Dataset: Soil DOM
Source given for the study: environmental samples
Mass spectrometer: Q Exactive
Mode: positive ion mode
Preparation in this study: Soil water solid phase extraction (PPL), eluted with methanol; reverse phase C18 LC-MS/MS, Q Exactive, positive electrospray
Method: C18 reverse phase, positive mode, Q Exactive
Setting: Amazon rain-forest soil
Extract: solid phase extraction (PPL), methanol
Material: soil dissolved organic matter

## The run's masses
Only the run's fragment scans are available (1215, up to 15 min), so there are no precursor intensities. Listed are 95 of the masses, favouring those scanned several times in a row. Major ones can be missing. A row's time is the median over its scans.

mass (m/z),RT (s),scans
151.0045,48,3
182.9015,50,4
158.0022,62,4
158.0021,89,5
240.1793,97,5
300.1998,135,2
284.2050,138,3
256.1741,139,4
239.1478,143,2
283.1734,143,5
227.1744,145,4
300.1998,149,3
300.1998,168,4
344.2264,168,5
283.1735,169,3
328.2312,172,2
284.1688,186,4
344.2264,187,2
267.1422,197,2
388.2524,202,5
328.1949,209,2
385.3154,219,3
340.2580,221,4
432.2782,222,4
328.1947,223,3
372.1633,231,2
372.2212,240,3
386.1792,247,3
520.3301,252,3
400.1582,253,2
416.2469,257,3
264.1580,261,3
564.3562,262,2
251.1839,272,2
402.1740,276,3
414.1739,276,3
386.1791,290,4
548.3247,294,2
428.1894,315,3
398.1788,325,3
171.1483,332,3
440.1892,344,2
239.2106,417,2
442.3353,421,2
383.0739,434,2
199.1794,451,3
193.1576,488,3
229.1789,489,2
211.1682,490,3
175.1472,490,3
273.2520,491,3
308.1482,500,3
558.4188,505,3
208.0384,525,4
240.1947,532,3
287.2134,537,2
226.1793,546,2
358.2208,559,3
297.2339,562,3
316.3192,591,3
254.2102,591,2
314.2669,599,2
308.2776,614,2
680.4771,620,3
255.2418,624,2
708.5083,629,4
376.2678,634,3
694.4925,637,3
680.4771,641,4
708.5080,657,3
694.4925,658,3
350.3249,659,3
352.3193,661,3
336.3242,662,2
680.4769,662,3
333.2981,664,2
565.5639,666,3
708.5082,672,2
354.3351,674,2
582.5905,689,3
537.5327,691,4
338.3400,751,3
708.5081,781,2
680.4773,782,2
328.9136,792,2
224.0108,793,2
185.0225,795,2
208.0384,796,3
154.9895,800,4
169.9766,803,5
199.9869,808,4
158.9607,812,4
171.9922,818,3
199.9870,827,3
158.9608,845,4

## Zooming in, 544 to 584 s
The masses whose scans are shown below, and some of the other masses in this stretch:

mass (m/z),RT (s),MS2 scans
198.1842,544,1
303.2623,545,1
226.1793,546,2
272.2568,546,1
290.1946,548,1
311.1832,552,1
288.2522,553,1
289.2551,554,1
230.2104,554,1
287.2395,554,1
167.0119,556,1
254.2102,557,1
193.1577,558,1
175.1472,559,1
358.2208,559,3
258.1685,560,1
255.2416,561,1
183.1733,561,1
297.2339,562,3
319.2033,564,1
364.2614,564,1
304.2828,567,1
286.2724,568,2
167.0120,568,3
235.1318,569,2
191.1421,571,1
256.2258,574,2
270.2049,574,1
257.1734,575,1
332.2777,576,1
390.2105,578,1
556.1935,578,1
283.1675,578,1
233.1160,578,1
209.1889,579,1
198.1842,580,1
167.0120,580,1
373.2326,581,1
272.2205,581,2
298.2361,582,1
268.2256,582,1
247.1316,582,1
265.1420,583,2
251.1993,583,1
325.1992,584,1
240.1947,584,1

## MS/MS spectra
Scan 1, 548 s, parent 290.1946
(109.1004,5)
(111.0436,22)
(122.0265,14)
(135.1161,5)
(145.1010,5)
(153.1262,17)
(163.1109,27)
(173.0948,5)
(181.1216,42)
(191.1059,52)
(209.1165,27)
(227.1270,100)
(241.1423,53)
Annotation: Likely formula C14H24O5 ([M+NH4]+, ion C14H28NO5+).
Assigned peaks: 241.1423 C13H21O4+ | 227.1270 C12H19O4+ | 209.1165 C12H17O3+ | 191.1059 C12H15O2+ | 181.1216 C11H17O2+ | 173.0948 C12H13O+ | 163.1109 C11H15O+ | 153.1262 C10H17O+ | 145.1010 C11H13+ | 135.1161 C10H15+ | 111.0436 C6H7O2+ | 109.1004 C8H13+

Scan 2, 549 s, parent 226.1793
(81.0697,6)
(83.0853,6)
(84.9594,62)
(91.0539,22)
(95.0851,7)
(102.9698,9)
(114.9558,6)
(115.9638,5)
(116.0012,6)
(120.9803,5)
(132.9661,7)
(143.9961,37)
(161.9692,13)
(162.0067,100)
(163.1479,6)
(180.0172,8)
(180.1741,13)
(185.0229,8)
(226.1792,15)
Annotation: Tentative composition C13H24NO2+. Much of the strong signal is not assigned to this ion.

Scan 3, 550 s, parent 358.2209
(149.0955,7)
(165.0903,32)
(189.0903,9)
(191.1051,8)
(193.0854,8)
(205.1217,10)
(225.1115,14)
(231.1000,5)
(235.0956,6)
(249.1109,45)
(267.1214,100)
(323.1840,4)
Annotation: Likely formula C18H28O6 ([M+NH4]+, ion C18H32NO6+). Much of the strong signal is not assigned to this ion.

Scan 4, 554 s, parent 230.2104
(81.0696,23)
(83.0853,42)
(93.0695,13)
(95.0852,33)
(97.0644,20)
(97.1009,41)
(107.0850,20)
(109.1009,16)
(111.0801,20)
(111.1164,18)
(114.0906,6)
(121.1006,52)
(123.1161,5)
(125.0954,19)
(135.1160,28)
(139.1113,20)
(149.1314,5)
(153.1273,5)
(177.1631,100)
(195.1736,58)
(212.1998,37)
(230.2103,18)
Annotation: Composition C13H28NO2+; not identified further. Class: Fatty Acyls.
Assigned peaks: 230.2103 precursor | 212.1998 C13H26NO+ | 195.1736 C13H23O+ | 177.1631 C13H21+ | 153.1273 C10H17O+ | 149.1314 C11H17+ | 135.1160 C10H15+ | 125.0954 C8H13O+ | 123.1161 C9H15+ | 121.1006 C9H13+ | 114.0906 C6H12NO+ | 111.1164 C8H15+ | 111.0801 C7H11O+ | 109.1009 C8H13+ | 107.0850 C8H11+ | 97.1009 C7H13+ | 97.0644 C6H9O+ | 95.0852 C7H11+ | 93.0695 C7H9+ | 83.0853 C6H11+ | 81.0696 C6H9+

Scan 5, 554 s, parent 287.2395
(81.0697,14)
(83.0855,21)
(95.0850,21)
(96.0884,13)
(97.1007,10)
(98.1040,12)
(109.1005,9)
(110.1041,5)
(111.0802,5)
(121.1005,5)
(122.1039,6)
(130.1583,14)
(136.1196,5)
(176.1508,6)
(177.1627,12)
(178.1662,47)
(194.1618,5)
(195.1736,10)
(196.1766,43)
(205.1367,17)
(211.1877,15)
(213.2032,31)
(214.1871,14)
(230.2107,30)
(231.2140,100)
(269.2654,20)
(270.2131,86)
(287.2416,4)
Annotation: Tentative composition C16H32NO3+. The selected precursor is its M+1 isotope peak.

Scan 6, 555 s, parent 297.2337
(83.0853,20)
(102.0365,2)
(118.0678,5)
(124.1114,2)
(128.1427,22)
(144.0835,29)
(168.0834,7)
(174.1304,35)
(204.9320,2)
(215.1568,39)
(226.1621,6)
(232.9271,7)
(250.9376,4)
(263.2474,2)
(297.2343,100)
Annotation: Ranked ion formulas (unconfirmed): C17H33N2S+, score 0.12. Low-mass fragments fit 128.1427 C8H18N+, 124.1114 C8H14N+, 83.0853 C6H11+.

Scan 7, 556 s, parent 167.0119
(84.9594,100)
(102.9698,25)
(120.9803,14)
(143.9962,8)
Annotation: Reads as inorganic or metal-containing ion.

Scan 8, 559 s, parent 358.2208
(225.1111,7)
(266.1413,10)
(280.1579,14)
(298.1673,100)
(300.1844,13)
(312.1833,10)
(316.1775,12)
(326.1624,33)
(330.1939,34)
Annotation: Composition C18H32NO6+; not identified further. This scan alone may not settle the call.

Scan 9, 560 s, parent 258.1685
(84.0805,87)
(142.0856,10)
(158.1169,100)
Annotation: Likely formula C13H23NO4 ([M+H]+, ion C13H24NO4+).
Assigned peaks: 158.1169 C8H16NO2+ | 142.0856 C7H12NO2+ | 84.0805 C5H10N+

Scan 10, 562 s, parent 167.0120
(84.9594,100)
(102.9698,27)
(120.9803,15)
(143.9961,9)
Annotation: Reads as inorganic or metal-containing ion.

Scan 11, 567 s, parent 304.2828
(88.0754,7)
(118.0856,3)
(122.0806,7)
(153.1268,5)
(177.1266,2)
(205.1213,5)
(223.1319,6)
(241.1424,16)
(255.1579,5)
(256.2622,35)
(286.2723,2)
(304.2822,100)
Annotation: Composition C17H38NO3+; not identified further.
Possible structures for C17H37NO3 [M+H]+ (probability): N,N-bis(2-hydroxyethyl)tridecan-1-amine oxide, CCCCCCCCCCCCC[N+]([O-])(CCO)CCO: 39% | something else: 61%
Assigned peaks: 304.2822 precursor | 286.2723 C17H36NO2+ | 256.2622 C16H34NO+ | 153.1268 C10H17O+ | 122.0806 C4H12NO3+ | 118.0856 C5H12NO2+ | 88.0754 C4H10NO+

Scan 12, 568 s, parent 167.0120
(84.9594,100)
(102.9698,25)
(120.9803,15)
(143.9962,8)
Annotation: Reads as inorganic or metal-containing ion.

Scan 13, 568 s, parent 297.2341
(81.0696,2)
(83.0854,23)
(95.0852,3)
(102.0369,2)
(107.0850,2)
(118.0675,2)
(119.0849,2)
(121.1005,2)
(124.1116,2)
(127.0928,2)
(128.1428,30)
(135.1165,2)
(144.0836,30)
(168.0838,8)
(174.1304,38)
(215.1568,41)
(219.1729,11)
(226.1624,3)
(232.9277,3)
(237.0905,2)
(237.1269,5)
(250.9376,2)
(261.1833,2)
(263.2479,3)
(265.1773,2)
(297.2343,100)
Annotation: Ranked ion formulas (unconfirmed): C17H33N2S+, score 0.35. Low-mass fragments fit 135.1165 C10H15+, 128.1428 C8H18N+, 124.1116 C8H14N+, 121.1005 C9H13+, 107.0850 C8H11+, 95.0852 C7H11+, 83.0854 C6H11+, 81.0696 C6H9+.

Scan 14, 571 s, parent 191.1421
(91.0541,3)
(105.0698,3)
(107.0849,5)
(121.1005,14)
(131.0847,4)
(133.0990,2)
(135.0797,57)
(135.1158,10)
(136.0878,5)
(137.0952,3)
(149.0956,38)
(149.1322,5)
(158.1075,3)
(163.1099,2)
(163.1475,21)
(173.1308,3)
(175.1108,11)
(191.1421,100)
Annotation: Composition C13H19O+; not identified further.
Assigned peaks: 191.1421 precursor | 175.1108 C12H15O+ | 173.1308 C13H17+ | 163.1475 C12H19+ | 149.1322 C11H17+ | 149.0956 C10H13O+ | 137.0952 C9H13O+ | 135.1158 C10H15+ | 135.0797 C9H11O+ | 131.0847 C10H11+ | 121.1005 C9H13+ | 107.0849 C8H11+ | 105.0698 C8H9+ | 91.0541 C7H7+

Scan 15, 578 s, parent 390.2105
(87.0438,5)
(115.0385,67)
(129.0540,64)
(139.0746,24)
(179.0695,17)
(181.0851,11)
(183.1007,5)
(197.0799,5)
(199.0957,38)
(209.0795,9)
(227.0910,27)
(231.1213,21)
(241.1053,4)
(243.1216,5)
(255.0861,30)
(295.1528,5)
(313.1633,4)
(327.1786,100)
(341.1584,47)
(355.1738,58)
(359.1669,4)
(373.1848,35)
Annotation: Tentative composition C18H32NO8+.
Assigned peaks: 373.1848 C18H29O8+ | 355.1738 C18H27O7+ | 341.1584 C17H25O7+ | 327.1786 C17H27O6+ | 313.1633 C16H25O6+ | 295.1528 C16H23O5+ | 243.1216 C12H19O5+ | 241.1053 C12H17O5+ | 231.1213 C11H19O5+ | 227.0910 C11H15O5+ | 209.0795 C11H13O4+ | 199.0957 C10H15O4+ | 197.0799 C10H13O4+ | 183.1007 C10H15O3+ | 181.0851 C10H13O3+ | 179.0695 C10H11O3+ | 139.0746 C8H11O2+ | 129.0540 C6H9O3+ | 115.0385 C5H7O3+ | 87.0438 C4H7O2+

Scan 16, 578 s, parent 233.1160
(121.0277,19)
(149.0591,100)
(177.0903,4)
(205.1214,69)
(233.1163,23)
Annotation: Composition C14H17O3+; not identified further. Class: Organooxygen compounds.
Assigned peaks: 233.1163 precursor | 205.1214 C13H17O2+ | 177.0903 C11H13O2+ | 149.0591 C9H9O2+ | 121.0277 C7H5O2+

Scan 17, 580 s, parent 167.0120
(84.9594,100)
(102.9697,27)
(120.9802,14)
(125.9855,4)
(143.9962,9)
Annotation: Reads as inorganic or metal-containing ion.

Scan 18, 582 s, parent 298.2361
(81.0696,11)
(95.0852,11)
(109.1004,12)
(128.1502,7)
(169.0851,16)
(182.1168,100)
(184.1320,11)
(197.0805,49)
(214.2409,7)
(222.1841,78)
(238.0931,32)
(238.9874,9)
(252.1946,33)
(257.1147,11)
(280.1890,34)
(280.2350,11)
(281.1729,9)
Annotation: Likely formula C17H31NO3 ([M+H]+, ion C17H32NO3+).
Assigned peaks: 252.1946 C15H26NO2+ | 222.1841 C14H24NO+ | 184.1320 C10H18NO2+ | 182.1168 C10H16NO2+ | 169.0851 C9H13O3+ | 109.1004 C8H13+ | 95.0852 C7H11+ | 81.0696 C6H9+

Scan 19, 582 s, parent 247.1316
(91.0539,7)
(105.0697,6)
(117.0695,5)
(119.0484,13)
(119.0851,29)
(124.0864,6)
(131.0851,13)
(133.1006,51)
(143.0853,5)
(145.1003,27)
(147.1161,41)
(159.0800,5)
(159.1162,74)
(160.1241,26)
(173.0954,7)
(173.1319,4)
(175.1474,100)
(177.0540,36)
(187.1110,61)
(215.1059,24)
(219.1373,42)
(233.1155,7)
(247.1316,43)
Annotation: Composition C15H19O3+; not identified further.
Assigned peaks: 247.1316 precursor | 233.1155 C14H17O3+ | 219.1373 C14H19O2+ | 215.1059 C14H15O2+ | 187.1110 C13H15O+ | 177.0540 C10H9O3+ | 175.1474 C13H19+ | 173.1319 C13H17+ | 173.0954 C12H13O+ | 160.1241 C12H16+• | 159.1162 C12H15+ | 159.0800 C11H11O+ | 147.1161 C11H15+ | 145.1003 C11H13+ | 143.0853 C11H11+ | 133.1006 C10H13+ | 131.0851 C10H11+ | 119.0851 C9H11+ | 119.0484 C8H7O+ | 117.0695 C9H9+ | 105.0697 C8H9+ | 91.0539 C7H7+

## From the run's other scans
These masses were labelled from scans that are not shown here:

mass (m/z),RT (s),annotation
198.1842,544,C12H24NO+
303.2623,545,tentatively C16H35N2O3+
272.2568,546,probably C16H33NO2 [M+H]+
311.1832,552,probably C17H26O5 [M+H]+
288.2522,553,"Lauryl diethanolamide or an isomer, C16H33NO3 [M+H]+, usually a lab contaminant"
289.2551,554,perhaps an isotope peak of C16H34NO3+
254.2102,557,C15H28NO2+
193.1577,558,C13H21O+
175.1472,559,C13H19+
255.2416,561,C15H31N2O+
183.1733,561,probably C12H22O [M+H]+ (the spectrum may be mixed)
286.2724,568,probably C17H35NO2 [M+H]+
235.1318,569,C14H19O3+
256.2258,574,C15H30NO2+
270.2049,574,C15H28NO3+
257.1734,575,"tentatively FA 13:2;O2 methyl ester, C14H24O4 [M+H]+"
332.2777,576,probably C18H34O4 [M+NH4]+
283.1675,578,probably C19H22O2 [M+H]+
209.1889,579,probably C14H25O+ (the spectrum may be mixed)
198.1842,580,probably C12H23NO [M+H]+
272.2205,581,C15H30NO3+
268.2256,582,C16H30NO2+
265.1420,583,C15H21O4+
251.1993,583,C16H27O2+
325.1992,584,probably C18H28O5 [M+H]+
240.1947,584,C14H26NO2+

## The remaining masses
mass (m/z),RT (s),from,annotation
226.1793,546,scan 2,tentatively C13H24NO2+ (the spectrum may be mixed)
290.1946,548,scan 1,probably C14H24O5 [M+NH4]+
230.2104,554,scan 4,C13H28NO2+
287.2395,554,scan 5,perhaps an isotope peak of C16H32NO3+
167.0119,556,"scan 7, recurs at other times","probably an inorganic or metal-containing ion (perhaps background, or a peak's tail)"
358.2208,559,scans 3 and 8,probably C18H28O6 [M+NH4]+ (the spectrum may be mixed)
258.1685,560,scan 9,probably C13H23NO4 [M+H]+
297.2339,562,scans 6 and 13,no label
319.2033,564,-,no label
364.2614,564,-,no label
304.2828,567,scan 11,C17H38NO3+
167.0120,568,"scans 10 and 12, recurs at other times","probably an inorganic or metal-containing ion (perhaps background, or a peak's tail)"
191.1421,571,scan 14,C13H19O+
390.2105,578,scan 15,tentatively C18H32NO8+
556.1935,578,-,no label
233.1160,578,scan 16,C14H17O3+
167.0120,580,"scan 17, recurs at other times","probably an inorganic or metal-containing ion (perhaps background, or a peak's tail)"
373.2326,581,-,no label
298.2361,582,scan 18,probably C17H31NO3 [M+H]+
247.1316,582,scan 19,C15H19O3+